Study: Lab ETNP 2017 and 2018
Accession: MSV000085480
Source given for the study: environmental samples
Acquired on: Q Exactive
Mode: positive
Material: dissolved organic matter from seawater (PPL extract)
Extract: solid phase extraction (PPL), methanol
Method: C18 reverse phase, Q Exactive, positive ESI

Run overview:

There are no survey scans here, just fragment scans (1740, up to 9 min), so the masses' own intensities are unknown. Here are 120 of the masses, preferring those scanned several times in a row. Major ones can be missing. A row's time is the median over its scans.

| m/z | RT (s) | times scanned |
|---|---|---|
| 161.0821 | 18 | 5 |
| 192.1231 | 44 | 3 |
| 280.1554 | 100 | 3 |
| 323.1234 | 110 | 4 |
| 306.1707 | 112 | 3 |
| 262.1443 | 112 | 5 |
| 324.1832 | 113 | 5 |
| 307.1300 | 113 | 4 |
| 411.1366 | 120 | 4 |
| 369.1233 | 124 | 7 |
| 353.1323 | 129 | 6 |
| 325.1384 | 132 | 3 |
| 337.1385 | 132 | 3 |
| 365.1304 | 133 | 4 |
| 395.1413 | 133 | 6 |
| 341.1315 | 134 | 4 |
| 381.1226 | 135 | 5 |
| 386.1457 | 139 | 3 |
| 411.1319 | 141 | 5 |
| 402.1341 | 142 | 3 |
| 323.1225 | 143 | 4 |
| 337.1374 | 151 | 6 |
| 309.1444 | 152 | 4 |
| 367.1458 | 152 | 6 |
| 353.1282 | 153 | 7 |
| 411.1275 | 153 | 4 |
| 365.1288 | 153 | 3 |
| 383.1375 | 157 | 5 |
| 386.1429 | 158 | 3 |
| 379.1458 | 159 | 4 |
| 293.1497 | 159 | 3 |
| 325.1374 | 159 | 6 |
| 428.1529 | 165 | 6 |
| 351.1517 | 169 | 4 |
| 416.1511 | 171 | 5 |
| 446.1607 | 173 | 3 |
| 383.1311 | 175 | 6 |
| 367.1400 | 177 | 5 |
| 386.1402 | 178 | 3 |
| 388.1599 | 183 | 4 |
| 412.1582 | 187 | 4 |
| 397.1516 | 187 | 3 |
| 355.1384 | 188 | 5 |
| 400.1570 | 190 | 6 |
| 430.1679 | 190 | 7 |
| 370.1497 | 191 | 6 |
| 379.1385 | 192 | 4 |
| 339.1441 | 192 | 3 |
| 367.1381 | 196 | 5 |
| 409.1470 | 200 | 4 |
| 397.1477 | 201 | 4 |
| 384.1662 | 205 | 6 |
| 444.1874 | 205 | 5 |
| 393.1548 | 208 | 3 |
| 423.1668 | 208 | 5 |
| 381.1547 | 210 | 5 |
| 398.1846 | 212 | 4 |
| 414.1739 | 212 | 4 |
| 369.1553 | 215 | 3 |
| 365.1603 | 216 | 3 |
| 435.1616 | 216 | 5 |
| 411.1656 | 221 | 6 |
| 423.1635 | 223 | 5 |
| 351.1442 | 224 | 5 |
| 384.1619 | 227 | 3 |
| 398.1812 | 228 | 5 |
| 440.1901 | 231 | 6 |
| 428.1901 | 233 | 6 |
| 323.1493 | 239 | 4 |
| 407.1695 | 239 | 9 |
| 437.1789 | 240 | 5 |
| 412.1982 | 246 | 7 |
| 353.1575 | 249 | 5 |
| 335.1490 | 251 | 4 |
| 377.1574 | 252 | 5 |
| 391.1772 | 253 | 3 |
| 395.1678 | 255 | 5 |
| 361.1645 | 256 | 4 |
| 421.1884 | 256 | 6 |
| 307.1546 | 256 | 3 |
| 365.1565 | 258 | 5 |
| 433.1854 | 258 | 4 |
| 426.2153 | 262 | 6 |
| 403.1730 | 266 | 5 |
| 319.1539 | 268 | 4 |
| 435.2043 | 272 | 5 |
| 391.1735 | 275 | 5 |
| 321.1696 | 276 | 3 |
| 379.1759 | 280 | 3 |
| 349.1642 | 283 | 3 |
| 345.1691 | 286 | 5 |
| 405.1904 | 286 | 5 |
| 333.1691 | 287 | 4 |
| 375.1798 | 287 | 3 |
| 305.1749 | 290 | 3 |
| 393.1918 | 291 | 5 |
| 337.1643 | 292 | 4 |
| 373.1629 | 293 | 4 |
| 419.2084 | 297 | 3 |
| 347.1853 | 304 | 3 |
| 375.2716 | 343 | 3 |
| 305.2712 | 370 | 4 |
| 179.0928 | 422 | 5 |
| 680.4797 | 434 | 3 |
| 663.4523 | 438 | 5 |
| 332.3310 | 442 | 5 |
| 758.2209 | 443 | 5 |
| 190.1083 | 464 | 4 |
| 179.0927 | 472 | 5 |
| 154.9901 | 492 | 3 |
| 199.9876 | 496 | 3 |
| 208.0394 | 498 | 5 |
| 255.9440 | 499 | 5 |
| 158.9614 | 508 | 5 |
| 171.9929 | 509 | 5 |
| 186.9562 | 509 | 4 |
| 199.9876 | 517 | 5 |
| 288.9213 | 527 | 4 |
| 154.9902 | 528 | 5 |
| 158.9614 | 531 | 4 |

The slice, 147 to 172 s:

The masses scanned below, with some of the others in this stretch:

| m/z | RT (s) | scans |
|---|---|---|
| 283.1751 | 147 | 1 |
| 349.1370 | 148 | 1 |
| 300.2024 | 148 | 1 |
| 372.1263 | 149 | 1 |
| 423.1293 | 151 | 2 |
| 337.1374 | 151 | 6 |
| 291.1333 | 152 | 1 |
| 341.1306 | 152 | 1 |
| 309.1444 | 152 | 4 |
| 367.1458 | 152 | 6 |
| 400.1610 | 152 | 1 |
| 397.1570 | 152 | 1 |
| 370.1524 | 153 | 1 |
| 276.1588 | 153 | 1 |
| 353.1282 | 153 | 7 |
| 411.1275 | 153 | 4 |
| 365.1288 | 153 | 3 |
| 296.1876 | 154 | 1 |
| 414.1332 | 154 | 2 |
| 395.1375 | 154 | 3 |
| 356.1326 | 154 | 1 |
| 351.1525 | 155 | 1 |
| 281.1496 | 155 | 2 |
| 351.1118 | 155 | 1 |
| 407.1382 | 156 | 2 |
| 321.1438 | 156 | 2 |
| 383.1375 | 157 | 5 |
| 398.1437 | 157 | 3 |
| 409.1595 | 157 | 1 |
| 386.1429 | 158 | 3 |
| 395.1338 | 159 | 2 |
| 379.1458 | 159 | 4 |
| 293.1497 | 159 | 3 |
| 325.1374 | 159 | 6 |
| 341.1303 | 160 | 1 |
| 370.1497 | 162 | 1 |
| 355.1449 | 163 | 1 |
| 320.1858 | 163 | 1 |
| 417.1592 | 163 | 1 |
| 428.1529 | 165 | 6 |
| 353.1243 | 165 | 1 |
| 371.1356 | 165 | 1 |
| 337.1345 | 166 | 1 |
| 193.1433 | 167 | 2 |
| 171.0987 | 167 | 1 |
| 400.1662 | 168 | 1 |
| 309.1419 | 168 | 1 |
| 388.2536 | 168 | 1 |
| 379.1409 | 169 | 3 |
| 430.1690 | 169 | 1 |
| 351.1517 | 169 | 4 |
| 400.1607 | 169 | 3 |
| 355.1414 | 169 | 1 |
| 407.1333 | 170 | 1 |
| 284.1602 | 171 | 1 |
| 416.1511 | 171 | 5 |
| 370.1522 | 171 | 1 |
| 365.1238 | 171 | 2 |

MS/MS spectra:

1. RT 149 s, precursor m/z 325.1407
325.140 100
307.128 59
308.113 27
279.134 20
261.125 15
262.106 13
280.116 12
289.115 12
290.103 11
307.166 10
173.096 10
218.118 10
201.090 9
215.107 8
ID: Composition C15H21N2O6+; not identified further.
Annotated peaks: 173.096 C12H13O+; 201.090 C13H13O2+; 215.107 C14H15O2+; 218.118 C13H16NO2+; 279.134 C14H19N2O4+ (CH2O2 lost); 290.103 C15H16NO5+ (H2O + NH3 lost); 307.128 C15H19N2O5+ (H2O lost); 308.113 C15H18NO6+ (NH3 lost); 325.140 C15H21N2O6+ precursor

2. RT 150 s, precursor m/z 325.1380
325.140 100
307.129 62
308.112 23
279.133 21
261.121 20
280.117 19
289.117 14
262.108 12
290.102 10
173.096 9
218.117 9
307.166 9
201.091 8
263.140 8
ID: Composition C15H21N2O6+; not identified further.
Annotated peaks: 173.096 C12H13O+; 201.091 C13H13O2+; 218.117 C13H16NO2+; 262.108 C14H16NO4+ (CH5NO2 lost); 279.133 C14H19N2O4+ (CH2O2 lost); 280.117 C14H18NO5+ (CH3NO lost); 290.102 C15H16NO5+ (H2O + NH3 lost); 307.129 C15H19N2O5+ (H2O lost); 308.112 C15H18NO6+ (NH3 lost); 325.140 C15H21N2O6+ precursor

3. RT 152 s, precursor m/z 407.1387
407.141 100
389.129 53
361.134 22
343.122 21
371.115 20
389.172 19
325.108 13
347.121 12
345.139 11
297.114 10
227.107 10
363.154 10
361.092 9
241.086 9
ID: Formula only (level 4): C16H16F2N8O3, [M+H]+.
Annotated peaks: 325.108 C15H12FN7O+•; 343.122 C15H13F2N8+ (CH2O2 + H2O lost); 345.139 C15H15F2N8+ (CH2O3 lost); 361.134 C15H15F2N8O+ (CH2O2 lost); 371.115 C16H14FN7O3+•; 389.129 C16H15F2N8O2+ (H2O lost); 407.141 C16H17F2N8O3+ precursor

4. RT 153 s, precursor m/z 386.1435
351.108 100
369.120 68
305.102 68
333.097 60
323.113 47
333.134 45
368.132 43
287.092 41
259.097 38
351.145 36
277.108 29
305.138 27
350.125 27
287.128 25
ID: Likely formula C17H20O9 ([M+NH4]+, ion C17H24NO9+).
Annotated peaks: 259.097 C15H15O4+; 277.108 C15H17O5+; 287.092 C16H15O5+; 305.102 C16H17O6+; 323.113 C16H19O7+ (CH5NO2 lost); 333.097 C17H17O7+ (2 H2O + NH3 lost); 351.108 C17H19O8+ (H2O + NH3 lost)

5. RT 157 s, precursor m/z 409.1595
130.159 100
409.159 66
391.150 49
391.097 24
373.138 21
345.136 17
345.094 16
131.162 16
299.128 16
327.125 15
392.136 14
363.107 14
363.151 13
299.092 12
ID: Ranked ion formulas (unconfirmed): C19H25N2O8+, score 0.81. Top candidate: [M+H]+ of C19H24N2O8. Assuming C19H25N2O8+: fragment formulas: 391.150 C19H23N2O7+, 363.107 C18H19O8+, 299.128 C18H19O4+, 299.092 C17H15O5+. Precursor loses H2O to 391.150, 2 H2O to 373.138.

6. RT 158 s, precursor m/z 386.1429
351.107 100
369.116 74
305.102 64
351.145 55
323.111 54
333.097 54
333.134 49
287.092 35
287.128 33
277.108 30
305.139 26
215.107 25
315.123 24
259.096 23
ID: Likely formula C17H20O9 ([M+NH4]+, ion C17H24NO9+).
Annotated peaks: 215.107 C14H15O2+; 259.096 C15H15O4+; 277.108 C15H17O5+; 287.092 C16H15O5+; 305.102 C16H17O6+; 333.097 C17H17O7+ (2 H2O + NH3 lost); 351.107 C17H19O8+ (H2O + NH3 lost)

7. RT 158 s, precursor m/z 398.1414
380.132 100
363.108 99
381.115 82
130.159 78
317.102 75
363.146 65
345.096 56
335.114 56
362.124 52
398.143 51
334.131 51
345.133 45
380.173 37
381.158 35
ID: Likely calcium adduct ion: CaC13H30N2O7S+.

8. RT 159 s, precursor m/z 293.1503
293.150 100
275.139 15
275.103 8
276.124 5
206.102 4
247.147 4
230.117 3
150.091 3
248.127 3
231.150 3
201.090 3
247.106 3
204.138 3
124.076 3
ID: Composition C15H21N2O4+; not identified further.
Annotated peaks: 124.076 C7H10NO+; 150.091 C9H12NO+; 201.090 C13H13O2+ (C2H8N2O2 lost); 204.138 C13H18NO+ (C2H3NO3 lost); 230.117 C14H16NO2+ (CH5NO2 lost); 231.150 C14H19N2O+ (CH2O3 lost); 275.139 C15H19N2O3+ (H2O lost); 276.124 C15H18NO4+ (NH3 lost); 293.150 C15H21N2O4+ precursor

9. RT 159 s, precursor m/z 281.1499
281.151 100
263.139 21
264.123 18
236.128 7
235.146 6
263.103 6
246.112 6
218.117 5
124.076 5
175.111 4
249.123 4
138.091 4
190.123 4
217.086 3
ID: Ion formula probably C14H21N2O4+.
Annotated peaks: 124.076 C7H10NO+; 138.091 C8H12NO+; 175.111 C12H15O+; 190.123 C12H16NO+ (C2H5NO3 lost); 217.086 C13H13O3+; 218.117 C13H16NO2+ (CH5NO2 lost); 236.128 C13H18NO3+ (CH3NO lost); 246.112 C14H16NO3+ (H2O + NH3 lost); 249.123 C13H17N2O3+ (CH4O lost); 263.139 C14H19N2O3+ (H2O lost); 264.123 C14H18NO4+ (NH3 lost); 281.151 C14H21N2O4+ precursor

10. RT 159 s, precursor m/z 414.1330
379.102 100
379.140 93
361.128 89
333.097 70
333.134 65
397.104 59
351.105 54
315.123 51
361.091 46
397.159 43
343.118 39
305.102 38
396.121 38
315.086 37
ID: Composition C19H25ClNO7+; not identified further.
Annotated peaks: 305.102 C16H17O6+; 315.086 C14H18ClNO5+•; 315.123 C18H19O5+; 333.097 C14H20ClNO6+•; 333.134 C18H21O6+ (CH4ClNO lost); 343.118 C16H22ClNO5+•; 361.128 C16H24ClNO6+•; 396.121 C19H23ClNO6+ (H2O lost); 397.104 C19H22ClO7+ (NH3 lost)

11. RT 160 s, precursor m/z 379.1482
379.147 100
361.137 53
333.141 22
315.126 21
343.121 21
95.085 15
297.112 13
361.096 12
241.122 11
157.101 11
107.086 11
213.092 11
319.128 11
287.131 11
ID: Precursor loses H2O to 361.137, C2H4O2 to 319.128. Small ions: 157.101 C12H13+, 107.086 C8H11+, 95.085 C7H11+.

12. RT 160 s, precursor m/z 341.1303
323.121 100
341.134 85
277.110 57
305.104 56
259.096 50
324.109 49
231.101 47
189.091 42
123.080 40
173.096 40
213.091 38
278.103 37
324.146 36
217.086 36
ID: Precursor loses H2O to 323.121.

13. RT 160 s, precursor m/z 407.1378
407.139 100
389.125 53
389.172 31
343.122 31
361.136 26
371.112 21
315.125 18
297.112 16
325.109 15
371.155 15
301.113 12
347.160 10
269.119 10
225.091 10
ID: Precursor loses CH2O2 + H2O to 343.122.

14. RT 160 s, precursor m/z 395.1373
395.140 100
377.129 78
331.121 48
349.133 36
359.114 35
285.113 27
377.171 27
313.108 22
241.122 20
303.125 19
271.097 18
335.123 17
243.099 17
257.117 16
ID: Level 4: C15H17F2N8O3+.
Annotated peaks: 271.097 C12H10FN7+•; 285.113 C13H12FN7+•; 331.121 C11H15F2N7O3+•; 349.133 C14H15F2N8O+ (CH2O2 lost); 359.114 C15H14FN7O3+•; 377.129 C15H15F2N8O2+ (H2O lost); 395.140 C15H17F2N8O3+ precursor

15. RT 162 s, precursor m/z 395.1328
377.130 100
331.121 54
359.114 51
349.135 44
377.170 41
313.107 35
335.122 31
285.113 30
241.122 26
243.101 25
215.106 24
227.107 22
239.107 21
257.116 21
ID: No annotation.

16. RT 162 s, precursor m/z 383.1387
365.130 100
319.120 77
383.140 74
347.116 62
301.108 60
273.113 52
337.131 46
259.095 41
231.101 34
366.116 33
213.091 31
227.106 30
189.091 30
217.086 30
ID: Likely calcium adduct ion: CaC12H29N3O6S+. A better scan would help confirm this.

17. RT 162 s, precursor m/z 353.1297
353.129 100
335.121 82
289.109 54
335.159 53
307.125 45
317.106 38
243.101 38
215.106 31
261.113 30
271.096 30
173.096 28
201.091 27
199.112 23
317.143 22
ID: Likely calcium adduct ion: CaC16H26N2O2Cl+.

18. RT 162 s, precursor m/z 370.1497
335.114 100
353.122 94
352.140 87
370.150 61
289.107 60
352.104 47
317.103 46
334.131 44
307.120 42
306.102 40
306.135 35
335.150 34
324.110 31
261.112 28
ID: Composition C17H24NO8+; not identified further.

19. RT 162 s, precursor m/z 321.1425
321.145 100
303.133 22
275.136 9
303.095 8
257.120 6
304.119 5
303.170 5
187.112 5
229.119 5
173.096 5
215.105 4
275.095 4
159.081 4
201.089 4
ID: Precursor loses H2O to 303.133.

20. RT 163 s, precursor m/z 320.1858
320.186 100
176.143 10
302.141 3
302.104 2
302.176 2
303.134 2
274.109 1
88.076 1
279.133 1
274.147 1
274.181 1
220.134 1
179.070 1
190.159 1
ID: Likely formula C18H25NO4 ([M+H]+, ion C18H26NO4+).
Annotated peaks: 88.076 C4H10NO+; 176.143 C12H18N+; 179.070 C10H11O3+; 190.159 C13H20N+; 220.134 C13H18NO2+; 274.181 C17H24NO2+ (CH2O2 lost); 320.186 C18H26NO4+ precursor

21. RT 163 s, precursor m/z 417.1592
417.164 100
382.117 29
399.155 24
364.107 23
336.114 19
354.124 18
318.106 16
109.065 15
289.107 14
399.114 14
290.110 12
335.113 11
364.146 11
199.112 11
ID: Small ions: 109.065 C7H9O+.

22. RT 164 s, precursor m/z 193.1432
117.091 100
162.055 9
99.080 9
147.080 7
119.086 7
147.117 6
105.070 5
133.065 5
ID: Likely formula C9H20O4 ([M+H]+, ion C9H21O4+). Class: Organooxygen compounds.
Annotated peaks: 99.080 C6H11O+; 105.070 C8H9+; 117.091 C6H13O2+ (C3H8O2 lost)

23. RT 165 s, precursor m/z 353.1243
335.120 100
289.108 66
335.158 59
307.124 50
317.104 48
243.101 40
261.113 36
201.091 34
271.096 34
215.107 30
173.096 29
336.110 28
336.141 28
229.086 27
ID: Precursor loses 2 H2O to 317.104, CH2O2 + H2O to 289.108.

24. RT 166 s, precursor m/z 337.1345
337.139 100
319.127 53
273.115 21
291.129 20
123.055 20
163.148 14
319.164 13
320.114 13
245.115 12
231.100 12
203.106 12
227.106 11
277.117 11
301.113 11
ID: Precursor loses 2 H2O to 301.113, CH2O2 to 291.129. Small ions: 123.055 C6H7N2O+.

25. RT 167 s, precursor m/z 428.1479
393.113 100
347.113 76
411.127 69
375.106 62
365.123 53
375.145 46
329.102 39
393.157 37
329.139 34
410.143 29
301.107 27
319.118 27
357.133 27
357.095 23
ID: Reads as metal adduct ion.

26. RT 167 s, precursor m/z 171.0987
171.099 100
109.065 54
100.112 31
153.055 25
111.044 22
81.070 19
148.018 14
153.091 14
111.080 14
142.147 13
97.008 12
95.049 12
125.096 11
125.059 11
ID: Small ions: 125.059 C7H9O2+, 111.044 C6H7O2+, 95.049 C6H7O+.

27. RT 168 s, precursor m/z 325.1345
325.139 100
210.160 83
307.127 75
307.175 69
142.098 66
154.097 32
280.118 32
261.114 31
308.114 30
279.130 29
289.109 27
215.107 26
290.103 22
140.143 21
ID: Ion formula probably C16H19F2N2O3+.

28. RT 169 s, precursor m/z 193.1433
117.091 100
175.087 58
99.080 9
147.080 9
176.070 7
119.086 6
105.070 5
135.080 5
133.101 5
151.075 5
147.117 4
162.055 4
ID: Likely formula C9H20O4 ([M+H]+, ion C9H21O4+).
Annotated peaks: 99.080 C6H11O+; 105.070 C8H9+; 117.091 C6H13O2+ (C3H8O2 lost)

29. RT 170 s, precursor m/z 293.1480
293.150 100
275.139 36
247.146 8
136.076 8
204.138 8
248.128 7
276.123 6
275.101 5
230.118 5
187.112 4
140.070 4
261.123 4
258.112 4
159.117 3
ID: Likely formula C15H20N2O4 ([M+H]+, ion C15H21N2O4+).
Annotated peaks: 136.076 C8H10NO+; 140.070 C7H10NO2+; 159.117 C12H15+; 187.112 C13H15O+; 204.138 C13H18NO+ (C2H3NO3 lost); 230.118 C14H16NO2+ (CH5NO2 lost); 248.128 C14H18NO3+ (CH3NO lost); 258.112 C15H16NO3+ (H2O + NH3 lost); 261.123 C14H17N2O3+ (CH4O lost); 275.139 C15H19N2O3+ (H2O lost); 276.123 C15H18NO4+ (NH3 lost); 293.150 C15H21N2O4+ precursor

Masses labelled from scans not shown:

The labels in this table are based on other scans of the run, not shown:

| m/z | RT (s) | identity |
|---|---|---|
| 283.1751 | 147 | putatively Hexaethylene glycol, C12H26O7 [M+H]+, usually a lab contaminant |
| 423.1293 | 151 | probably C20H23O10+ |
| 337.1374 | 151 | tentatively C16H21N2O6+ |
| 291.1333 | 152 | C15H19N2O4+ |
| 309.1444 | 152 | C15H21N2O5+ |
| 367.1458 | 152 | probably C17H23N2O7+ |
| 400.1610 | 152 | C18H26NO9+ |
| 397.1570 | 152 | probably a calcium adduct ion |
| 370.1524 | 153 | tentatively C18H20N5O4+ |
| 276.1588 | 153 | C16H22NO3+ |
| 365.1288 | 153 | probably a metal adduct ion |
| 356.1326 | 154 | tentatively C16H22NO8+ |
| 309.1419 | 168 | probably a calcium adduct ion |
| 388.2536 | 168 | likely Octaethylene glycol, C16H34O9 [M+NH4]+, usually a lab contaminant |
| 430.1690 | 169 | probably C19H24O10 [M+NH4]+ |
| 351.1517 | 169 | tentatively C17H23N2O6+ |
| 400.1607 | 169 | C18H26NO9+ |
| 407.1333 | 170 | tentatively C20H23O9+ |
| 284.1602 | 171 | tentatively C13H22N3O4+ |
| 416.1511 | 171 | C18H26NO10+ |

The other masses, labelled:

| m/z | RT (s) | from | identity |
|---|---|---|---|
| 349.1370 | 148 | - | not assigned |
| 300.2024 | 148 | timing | probably [M+NH4]+ of the molecule that gives 283.1751 (putatively Hexaethylene glycol), usually a lab contaminant |
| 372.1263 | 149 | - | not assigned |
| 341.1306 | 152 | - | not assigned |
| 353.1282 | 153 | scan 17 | probably a calcium adduct ion |
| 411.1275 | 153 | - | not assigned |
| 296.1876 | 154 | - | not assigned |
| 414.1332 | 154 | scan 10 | C19H25ClNO7+ |
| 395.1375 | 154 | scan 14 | C15H17F2N8O3+ |
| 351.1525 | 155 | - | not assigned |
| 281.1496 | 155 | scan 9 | tentatively C14H21N2O4+ |
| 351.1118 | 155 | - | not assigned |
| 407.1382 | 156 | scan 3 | probably C16H16F2N8O3 [M+H]+ |
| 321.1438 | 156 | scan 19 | not assigned |
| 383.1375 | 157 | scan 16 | probably a calcium adduct ion |
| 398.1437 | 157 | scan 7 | probably a calcium adduct ion |
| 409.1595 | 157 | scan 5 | not assigned |
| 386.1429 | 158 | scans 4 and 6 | probably C17H20O9 [M+NH4]+ |
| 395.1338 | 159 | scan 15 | not assigned |
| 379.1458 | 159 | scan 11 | not assigned |
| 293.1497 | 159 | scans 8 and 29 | probably C15H20N2O4 [M+H]+ |
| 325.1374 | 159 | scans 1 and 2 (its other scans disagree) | C15H21N2O6+ |
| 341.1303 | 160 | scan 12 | not assigned |
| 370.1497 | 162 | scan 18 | probably C17H24NO8+ |
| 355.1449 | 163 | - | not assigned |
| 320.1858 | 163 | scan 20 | probably C18H25NO4 [M+H]+ |
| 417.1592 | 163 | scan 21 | not assigned |
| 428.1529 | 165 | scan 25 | probably a metal adduct ion |
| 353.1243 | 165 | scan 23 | not assigned |
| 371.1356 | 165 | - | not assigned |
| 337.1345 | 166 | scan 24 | not assigned |
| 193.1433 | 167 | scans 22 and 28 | probably C9H20O4 [M+H]+ |
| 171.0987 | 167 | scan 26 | not assigned |
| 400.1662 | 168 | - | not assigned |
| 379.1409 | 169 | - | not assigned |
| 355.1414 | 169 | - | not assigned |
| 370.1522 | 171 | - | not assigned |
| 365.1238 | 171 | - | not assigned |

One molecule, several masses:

- At 147 s, 2 masses probably come from one molecule, putatively Hexaethylene glycol (C12H26O7), usually a lab contaminant: 283.1751 [M+H]+ and 300.2024 [M+NH4]+.